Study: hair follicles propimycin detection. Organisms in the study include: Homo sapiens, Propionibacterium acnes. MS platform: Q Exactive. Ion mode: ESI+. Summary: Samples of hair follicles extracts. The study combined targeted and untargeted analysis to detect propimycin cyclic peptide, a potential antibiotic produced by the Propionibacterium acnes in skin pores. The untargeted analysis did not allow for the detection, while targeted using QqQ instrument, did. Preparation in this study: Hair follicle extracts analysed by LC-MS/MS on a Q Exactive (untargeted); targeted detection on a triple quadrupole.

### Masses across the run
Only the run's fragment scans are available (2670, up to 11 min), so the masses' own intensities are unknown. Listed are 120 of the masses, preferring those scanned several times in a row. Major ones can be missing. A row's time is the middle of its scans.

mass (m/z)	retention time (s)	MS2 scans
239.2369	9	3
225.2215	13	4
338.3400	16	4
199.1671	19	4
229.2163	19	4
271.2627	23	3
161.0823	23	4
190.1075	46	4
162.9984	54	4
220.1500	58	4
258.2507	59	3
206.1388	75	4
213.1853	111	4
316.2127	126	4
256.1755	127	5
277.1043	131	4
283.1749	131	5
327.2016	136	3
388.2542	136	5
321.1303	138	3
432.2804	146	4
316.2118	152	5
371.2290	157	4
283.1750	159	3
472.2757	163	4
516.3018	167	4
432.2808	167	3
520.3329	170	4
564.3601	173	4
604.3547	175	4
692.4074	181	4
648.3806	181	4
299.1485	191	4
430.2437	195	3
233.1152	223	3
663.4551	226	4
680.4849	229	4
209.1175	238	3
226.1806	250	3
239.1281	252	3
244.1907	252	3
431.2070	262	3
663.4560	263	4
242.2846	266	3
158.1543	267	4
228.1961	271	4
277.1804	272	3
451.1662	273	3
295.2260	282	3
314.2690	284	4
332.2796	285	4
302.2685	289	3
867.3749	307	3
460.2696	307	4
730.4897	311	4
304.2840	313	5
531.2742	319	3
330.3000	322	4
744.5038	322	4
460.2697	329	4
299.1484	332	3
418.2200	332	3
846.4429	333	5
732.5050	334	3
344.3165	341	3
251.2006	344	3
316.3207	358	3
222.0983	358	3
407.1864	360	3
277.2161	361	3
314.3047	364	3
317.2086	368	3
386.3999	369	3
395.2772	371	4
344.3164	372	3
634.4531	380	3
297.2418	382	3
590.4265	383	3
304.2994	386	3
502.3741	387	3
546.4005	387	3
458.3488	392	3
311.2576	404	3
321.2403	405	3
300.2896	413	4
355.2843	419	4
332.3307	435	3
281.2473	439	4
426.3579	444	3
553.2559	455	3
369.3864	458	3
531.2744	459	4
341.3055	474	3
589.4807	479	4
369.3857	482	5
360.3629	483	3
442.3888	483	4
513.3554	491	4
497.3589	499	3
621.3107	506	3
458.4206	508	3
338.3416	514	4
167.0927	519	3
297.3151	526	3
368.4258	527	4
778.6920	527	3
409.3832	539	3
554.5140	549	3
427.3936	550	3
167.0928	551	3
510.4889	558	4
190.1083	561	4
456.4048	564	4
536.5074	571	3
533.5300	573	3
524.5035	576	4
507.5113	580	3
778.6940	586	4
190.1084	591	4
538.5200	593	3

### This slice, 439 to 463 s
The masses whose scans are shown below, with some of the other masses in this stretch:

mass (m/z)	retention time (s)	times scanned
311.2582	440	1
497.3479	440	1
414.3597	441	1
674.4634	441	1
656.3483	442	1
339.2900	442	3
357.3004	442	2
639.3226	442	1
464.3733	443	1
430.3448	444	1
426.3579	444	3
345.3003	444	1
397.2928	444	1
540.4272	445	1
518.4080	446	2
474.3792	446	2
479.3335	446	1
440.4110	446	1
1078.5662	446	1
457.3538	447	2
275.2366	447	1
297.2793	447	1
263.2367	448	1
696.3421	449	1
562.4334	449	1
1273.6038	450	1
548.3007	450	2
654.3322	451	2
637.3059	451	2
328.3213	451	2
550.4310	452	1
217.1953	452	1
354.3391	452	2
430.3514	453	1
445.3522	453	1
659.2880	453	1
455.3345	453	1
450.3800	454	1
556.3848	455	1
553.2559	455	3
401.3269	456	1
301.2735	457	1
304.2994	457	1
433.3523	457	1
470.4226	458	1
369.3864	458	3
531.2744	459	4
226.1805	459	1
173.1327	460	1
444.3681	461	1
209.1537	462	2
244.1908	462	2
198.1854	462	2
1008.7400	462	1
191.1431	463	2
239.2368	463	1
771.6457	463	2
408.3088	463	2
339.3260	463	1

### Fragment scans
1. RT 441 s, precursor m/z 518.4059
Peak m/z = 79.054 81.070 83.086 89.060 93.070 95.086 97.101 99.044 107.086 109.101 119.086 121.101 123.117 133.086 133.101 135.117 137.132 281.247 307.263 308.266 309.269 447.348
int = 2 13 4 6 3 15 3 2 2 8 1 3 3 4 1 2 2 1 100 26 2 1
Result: Assigned ions: 109.101 C8H13+, 95.086 C7H11+, 83.086 C6H11+, 81.070 C6H9+. Ion C28H56NO7+, likely [M+NH4]+ of C28H52O7; structure open. Some main peaks are unassigned, so the spectrum may be mixed.

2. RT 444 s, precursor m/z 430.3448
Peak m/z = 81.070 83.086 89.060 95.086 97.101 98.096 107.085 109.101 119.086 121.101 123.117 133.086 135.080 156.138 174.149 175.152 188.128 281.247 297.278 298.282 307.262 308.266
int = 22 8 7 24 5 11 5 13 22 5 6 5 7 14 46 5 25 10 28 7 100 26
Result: Candidate ion formulas, none certain: C24H49NO3P+, score 0.19. Low-mass fragments fit 119.086 C9H11+, 109.101 C8H13+, 98.096 C6H12N+, 95.086 C7H11+, 81.070 C6H9+.

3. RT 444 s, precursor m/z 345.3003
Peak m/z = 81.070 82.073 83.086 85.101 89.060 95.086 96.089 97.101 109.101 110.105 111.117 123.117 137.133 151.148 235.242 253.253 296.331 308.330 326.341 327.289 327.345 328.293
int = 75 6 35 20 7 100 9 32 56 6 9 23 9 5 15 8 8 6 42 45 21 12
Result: Fragments: 95.086 C7H11+, 81.070 C6H9+. Ion C20H41O4+, likely [M+H]+ of C20H40O4; structure open. Likely class: Glycerolipids.

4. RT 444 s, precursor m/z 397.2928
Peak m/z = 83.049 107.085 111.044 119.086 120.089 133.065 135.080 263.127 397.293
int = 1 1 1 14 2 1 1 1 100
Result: Candidate ion formulas, none certain: C23H41O5+, score 0.17. Low-mass fragments fit 119.086 C9H11+, 107.085 C8H11+.

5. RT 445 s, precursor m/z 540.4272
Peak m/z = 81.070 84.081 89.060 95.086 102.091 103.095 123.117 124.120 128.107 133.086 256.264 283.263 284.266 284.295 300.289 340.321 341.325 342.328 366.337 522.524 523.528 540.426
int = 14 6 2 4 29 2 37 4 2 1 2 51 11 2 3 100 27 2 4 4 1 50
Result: Assigned product ions: 340.321 C21H42NO2+, 283.263 C18H35O2+. Ion C31H58NO6+, likely [M+H]+ of C31H57NO6; structure open. Likely class: Fatty Acyls.
Ranked candidates for C31H57NO6 [M+H]+: CCCCCCCCCCCCCCCC(=O)OCCN1C(C)(C)CC(OC(=O)CCC(=O)O)CC1(C)C (in silico) (0.23); other (0.77)

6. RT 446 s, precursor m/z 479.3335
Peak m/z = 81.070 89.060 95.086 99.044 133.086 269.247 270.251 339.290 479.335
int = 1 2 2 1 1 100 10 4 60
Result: Ion C26H48NaO6+, likely [M+Na]+ of C26H48O6; structure open. This ion alone may not settle the call.

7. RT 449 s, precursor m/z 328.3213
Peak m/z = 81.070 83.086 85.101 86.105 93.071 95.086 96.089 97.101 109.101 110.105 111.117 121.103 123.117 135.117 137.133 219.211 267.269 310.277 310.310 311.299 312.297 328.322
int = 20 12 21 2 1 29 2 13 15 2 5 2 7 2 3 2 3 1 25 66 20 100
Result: Assigned ions: 310.310 C20H40NO+, 95.086 C7H11+, 85.101 C6H13+. The ion is C20H42NO2+. Likely class: Organonitrogen compounds.

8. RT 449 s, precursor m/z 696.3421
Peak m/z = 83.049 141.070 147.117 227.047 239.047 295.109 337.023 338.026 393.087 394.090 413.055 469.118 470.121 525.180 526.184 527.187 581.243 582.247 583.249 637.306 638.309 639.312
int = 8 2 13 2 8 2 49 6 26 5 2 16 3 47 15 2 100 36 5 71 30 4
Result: Low-mass fragments fit 147.117 C11H15+, 83.049 C5H7O+.

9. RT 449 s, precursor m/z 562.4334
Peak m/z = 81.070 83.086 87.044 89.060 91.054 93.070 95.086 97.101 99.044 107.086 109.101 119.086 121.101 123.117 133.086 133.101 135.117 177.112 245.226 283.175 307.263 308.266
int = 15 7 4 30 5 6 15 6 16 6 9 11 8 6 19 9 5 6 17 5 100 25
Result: [M+NH4]+ of C30H56O8; a weak lead is CCCCCC=CCC=CCCCCCCCC(=O)OCCOCCOCCOCCOCCOCCO or something close to it. Likely class: Fatty Acyls.

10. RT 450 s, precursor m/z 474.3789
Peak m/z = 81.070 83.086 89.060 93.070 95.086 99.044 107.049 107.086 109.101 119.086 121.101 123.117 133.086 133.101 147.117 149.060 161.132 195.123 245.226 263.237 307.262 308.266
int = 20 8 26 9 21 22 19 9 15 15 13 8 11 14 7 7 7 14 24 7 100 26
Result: Appears at about the same time as scan 6, and the two masses fit one molecule, C26H48O6, as [M+Na]+ there and [M+NH4]+ here. That would make the ion C26H52NO6+.

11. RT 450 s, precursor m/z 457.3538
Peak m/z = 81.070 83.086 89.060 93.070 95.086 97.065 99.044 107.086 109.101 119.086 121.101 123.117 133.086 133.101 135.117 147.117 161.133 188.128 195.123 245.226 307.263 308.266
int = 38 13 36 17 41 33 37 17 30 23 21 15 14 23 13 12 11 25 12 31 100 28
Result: Elutes with scan 6, and the two masses fit one molecule, C26H48O6, as [M+Na]+ there and [M+H]+ here. Without that clue: Candidate ion formulas, none certain: C26H49O6+, score 0.31. Low-mass fragments fit 119.086 C9H11+, 109.101 C8H13+, 95.086 C7H11+, 89.060 C4H9O2+, 81.070 C6H9+. Often a marker: 89.060 (polyethylene glycol unit); isomers are possible.

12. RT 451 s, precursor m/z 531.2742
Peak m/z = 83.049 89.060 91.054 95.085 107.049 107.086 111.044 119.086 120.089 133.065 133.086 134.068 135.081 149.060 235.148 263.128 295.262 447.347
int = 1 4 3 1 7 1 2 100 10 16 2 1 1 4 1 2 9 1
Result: Candidate ion formulas, none certain: C25H43N2O8S+, score 0.11. Low-mass fragments fit 119.086 C9H11+.

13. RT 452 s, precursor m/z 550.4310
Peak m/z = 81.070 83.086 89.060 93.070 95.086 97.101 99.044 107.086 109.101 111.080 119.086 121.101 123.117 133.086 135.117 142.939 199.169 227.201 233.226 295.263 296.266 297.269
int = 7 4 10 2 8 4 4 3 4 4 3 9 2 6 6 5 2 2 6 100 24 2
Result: Candidate ion formulas, none certain: C29H60NO8+, score 0.37. Low-mass fragments fit 95.086 C7H11+, 89.060 C4H9O2+, 81.070 C6H9+.

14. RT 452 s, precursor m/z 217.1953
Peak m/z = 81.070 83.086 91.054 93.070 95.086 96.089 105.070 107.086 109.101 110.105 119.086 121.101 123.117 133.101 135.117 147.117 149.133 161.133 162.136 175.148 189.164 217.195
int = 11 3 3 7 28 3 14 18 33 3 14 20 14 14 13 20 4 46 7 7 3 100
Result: Assigned ions: 161.133 C12H17+, 147.117 C11H15+, 109.101 C8H13+, 95.086 C7H11+. The ion is C16H25+.

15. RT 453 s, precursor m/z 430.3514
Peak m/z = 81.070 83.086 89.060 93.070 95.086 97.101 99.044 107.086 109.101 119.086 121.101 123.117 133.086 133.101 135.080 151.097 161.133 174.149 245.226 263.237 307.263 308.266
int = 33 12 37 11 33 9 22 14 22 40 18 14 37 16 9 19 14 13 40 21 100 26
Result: Tentative composition C22H49NNaO5+. This ion alone may not settle the call.

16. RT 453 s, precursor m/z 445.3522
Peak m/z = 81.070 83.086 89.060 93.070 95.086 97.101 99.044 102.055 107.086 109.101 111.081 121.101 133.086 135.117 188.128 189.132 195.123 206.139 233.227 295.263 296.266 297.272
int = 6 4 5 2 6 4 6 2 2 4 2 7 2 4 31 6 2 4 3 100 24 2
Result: Low-mass fragments fit 95.086 C7H11+, 89.060 C4H9O2+, 81.070 C6H9+.

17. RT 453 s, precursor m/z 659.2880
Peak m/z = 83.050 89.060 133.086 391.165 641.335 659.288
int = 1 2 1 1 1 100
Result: Tentatively CC(C)(C)c1ccc(OP2(=O)OCC3(CO2)COP(=O)(Oc2ccc(C(C)(C)C)cc2C(C)(C)C)OC3)c(C(C)(C)C)c1 (C33H50O8P2, [M+Na]+). This ion alone may not settle the call.

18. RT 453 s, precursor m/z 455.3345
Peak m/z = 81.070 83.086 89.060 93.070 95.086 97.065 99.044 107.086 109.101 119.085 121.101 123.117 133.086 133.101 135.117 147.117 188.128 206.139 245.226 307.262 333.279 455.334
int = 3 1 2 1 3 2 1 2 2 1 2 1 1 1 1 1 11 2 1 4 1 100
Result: Ion C24H48NaO6+, likely [M+Na]+ of C24H48O6; structure open. This ion alone may not settle the call.

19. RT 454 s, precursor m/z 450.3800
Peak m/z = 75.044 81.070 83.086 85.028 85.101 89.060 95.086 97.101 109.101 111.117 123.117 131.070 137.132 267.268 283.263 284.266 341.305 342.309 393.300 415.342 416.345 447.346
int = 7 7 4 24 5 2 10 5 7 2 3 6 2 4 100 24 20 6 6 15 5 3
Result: Elutes with scan 18, and together they fit one molecule, C24H48O6, as [M+Na]+ there and [M+NH4]+ here. The ion is then C24H52NO6+.

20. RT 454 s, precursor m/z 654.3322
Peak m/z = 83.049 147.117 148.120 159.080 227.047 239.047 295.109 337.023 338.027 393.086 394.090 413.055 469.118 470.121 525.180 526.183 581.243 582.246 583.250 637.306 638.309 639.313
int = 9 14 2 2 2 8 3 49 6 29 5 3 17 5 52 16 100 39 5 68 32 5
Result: Comes out with scan 17, and together they fit one molecule, C33H50O8P2, as [M+Na]+ there and [M+NH4]+ here. Tentatively CC(C)(C)c1ccc(OP2(=O)OCC3(CO2)COP(=O)(Oc2ccc(C(C)(C)C)cc2C(C)(C)C)OC3)c(C(C)(C)C)c1 (C33H50O8P2, [M+NH4]+).
Ranked candidates for C33H50O8P2 [M+NH4]+: CC(C)(C)c1ccc(OP2(=O)OCC3(CO2)COP(=O)(Oc2ccc(C(C)(C)C)cc2C(C)(C)C)OC3)c(C(C)(C)C)c1 (0.64); other (0.36)

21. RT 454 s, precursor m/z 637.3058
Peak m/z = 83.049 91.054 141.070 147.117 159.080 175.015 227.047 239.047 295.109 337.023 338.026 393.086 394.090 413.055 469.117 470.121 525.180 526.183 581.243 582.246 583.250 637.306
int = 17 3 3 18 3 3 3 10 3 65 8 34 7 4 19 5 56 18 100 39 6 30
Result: Comes out with scan 17, and the two masses fit one molecule, C33H50O8P2, as [M+Na]+ there and [M+H]+ here. So this ion is probably C33H51O8P2+.
Ranked candidates for C33H50O8P2 [M+H]+: CC(C)(C)c1ccc(OP2(=O)OCC3(CO2)COP(=O)(Oc2ccc(C(C)(C)C)cc2C(C)(C)C)OC3)c(C(C)(C)C)c1 (0.47); other (0.53)

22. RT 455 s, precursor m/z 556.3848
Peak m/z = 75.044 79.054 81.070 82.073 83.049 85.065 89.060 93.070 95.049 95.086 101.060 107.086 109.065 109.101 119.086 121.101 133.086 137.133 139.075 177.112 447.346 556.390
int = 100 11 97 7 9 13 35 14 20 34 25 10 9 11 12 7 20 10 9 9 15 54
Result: Candidate ion formulas, none certain: C30H54NO8+, score 0.64. Assuming C30H54NO8+: fragments: 447.346 C28H47O4+, 101.060 C5H9O2+, 95.086 C7H11+, 95.049 C6H7O+, 81.070 C6H9+, 75.044 C3H7O2+.

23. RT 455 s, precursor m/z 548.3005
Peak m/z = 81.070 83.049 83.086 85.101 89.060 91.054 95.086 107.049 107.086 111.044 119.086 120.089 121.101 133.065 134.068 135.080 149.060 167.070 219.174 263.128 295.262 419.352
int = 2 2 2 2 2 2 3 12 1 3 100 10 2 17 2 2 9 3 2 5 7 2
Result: Candidate ion formulas, none certain: C25H46N3O8S+, score 0.53. Assuming C25H46N3O8S+: peaks explained: 133.065 C9H9O+, 119.086 C9H11+.

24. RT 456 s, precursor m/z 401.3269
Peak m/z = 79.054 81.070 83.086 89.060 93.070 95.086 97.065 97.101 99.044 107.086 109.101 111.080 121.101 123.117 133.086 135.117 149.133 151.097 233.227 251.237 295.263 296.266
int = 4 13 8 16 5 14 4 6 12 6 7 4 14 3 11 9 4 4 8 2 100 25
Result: Ion C23H45O5+, likely [M+H]+ of C23H44O5; structure open. Likely class: Fatty Acyls.
Ranked candidates for C23H44O5 [M+H]+: CCCCCCCC=CCCCCCCCC(=O)OCCOCCOCCO (in silico) (0.15); other (0.85)

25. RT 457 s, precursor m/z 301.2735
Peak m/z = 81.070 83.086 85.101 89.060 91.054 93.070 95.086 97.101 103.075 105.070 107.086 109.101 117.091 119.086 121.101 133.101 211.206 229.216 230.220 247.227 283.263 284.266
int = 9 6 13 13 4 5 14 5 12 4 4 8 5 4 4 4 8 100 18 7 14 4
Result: Fragment formulas: 283.263 C18H35O2+, 229.216 C14H29O2+. Ion C18H37O3+, likely [M+H]+ of C18H36O3; structure open. Likely class: Fatty Acyls.

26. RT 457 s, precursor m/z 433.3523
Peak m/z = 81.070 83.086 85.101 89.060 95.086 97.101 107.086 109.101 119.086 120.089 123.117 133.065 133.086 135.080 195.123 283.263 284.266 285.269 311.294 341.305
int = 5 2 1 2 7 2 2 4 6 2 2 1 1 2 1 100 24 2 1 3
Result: Elutes with scan 18, and the two masses fit one molecule, C24H48O6, as [M+Na]+ there and [M+H]+ here. Assigned product ions: 283.263 C18H35O2+, 119.086 C9H11+, 95.086 C7H11+, 81.070 C6H9+. [M+H]+ of C24H48O6; probably 2-[2-[2-(2-hydroxyethoxy)ethoxy]ethoxy]ethyl hexadecanoate, CCCCCCCCCCCCCCCC(=O)OCCOCCOCCOCCO or a near isomer. Likely class: Fatty Acyls.

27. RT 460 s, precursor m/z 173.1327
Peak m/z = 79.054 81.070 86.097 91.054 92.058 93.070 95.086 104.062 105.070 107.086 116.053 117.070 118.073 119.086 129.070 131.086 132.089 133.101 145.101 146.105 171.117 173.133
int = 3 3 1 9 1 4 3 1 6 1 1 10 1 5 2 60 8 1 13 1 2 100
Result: Assigned ions: 145.101 C11H13+, 131.086 C10H11+, 119.086 C9H11+, 117.070 C9H9+, 105.070 C8H9+, 91.054 C7H7+. The ion is C13H17+.

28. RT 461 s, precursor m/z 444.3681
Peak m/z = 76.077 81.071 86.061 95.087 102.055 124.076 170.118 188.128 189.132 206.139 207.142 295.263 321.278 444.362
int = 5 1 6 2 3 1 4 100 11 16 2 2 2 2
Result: Peaks explained: 206.139 C9H20NO4+, 188.128 C9H18NO3+. Ion C25H50NO5+, likely [M+H]+ of C25H49NO5; structure open. Likely class: Fatty Acyls.
Ranked candidates for C25H49NO5 [M+H]+: CCCCCCCCCCCCCCCC(=O)OCCCNC(=O)C(O)C(C)(C)CO (in silico) (0.21); CCCCCCCCCCCCCCCC(=O)OCC(C)(C)C(O)C(=O)NCCCO (0.06); other (0.73)

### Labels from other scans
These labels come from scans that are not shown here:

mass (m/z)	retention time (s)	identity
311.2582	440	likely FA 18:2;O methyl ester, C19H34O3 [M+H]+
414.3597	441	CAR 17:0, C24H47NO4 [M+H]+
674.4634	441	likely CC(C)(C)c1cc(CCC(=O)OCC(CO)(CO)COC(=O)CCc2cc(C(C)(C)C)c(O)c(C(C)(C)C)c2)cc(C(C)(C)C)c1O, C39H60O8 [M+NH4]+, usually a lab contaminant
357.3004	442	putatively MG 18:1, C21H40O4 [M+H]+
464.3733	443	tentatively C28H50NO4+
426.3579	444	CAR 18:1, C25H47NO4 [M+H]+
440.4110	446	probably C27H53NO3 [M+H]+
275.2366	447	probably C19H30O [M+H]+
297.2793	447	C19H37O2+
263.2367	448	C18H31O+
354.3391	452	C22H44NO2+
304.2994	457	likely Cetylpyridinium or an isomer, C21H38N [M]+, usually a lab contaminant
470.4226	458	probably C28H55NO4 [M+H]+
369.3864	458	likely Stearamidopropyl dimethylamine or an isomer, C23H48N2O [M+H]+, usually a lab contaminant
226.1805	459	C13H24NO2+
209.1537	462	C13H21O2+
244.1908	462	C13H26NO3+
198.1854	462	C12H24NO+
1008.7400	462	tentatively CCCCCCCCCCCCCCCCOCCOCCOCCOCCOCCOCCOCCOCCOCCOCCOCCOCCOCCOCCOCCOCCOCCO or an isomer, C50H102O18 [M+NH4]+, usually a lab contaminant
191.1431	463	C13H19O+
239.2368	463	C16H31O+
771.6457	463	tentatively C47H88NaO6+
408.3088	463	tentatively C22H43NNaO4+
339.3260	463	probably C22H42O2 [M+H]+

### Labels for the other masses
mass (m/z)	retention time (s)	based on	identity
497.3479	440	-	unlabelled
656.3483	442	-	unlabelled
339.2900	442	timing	probably [M+H-H2O]+ of the molecule that gives 357.3004 (putatively MG 18:1)
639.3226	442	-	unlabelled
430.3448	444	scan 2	unlabelled
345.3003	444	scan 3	probably C20H40O4 [M+H]+
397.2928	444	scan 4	unlabelled
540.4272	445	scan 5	probably C31H57NO6 [M+H]+
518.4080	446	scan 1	probably C28H52O7 [M+NH4]+ (the spectrum may be mixed)
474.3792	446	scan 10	probably C26H48O6 [M+NH4]+
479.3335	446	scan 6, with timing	probably [M+Na]+ of the molecule that gives 474.3792 (C26H48O6)
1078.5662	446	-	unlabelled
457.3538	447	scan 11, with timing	probably [M+H]+ of the molecule that gives 474.3792 (C26H48O6)
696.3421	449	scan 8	unlabelled
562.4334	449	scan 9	tentatively CCCCCC=CCC=CCCCCCCCC(=O)OCCOCCOCCOCCOCCOCCO or an isomer, C30H56O8 [M+NH4]+, usually a lab contaminant
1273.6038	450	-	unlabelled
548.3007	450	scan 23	unlabelled
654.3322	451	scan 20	tentatively CC(C)(C)c1ccc(OP2(=O)OCC3(CO2)COP(=O)(Oc2ccc(C(C)(C)C)cc2C(C)(C)C)OC3)c(C(C)(C)C)c1, C33H50O8P2 [M+NH4]+, usually a lab contaminant
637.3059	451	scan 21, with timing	probably [M+H]+ of the molecule that gives 654.3322 (C33H50O8P2), usually a lab contaminant
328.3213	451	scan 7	C20H42NO2+
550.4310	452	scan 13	unlabelled
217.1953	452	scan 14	C16H25+
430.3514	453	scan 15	tentatively C22H49NNaO5+
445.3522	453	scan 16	unlabelled
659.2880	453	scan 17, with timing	probably [M+Na]+ of the molecule that gives 654.3322 (C33H50O8P2), usually a lab contaminant
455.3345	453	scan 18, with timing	probably [M+Na]+ of the molecule that gives 433.3523 (C24H48O6), usually a lab contaminant
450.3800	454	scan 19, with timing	probably [M+NH4]+ of the molecule that gives 433.3523 (C24H48O6), usually a lab contaminant
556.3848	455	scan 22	unlabelled
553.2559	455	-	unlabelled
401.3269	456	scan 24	probably C23H44O5 [M+H]+
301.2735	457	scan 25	probably C18H36O3 [M+H]+
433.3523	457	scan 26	likely 2-[2-[2-(2-hydroxyethoxy)ethoxy]ethoxy]ethyl hexadecanoate or an isomer, C24H48O6 [M+H]+, usually a lab contaminant
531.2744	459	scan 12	unlabelled
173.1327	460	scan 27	C13H17+
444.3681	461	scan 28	probably C25H49NO5 [M+H]+

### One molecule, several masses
- At 442 s, 2 masses probably come from one molecule, putatively MG 18:1 (C21H40O4): 357.3004 [M+H]+ and 339.2900 [M+H-H2O]+.
- At 446 s, 3 masses probably come from one molecule, C26H48O6: 474.3792 [M+NH4]+, 457.3538 [M+H]+ and 479.3335 [M+Na]+.
- At 451 s, 3 masses probably come from one molecule, tentatively CC(C)(C)c1ccc(OP2(=O)OCC3(CO2)COP(=O)(Oc2ccc(C(C)(C)C)cc2C(C)(C)C)OC3)c(C(C)(C)C)c1 (C33H50O8P2), usually a lab contaminant: 654.3322 [M+NH4]+, 637.3059 [M+H]+ and 659.2880 [M+Na]+.
- At 457 s, 3 masses probably come from one molecule, likely 2-[2-[2-(2-hydroxyethoxy)ethoxy]ethoxy]ethyl hexadecanoate or an isomer (C24H48O6), usually a lab contaminant: 433.3523 [M+H]+, 455.3345 [M+Na]+ and 450.3800 [M+NH4]+.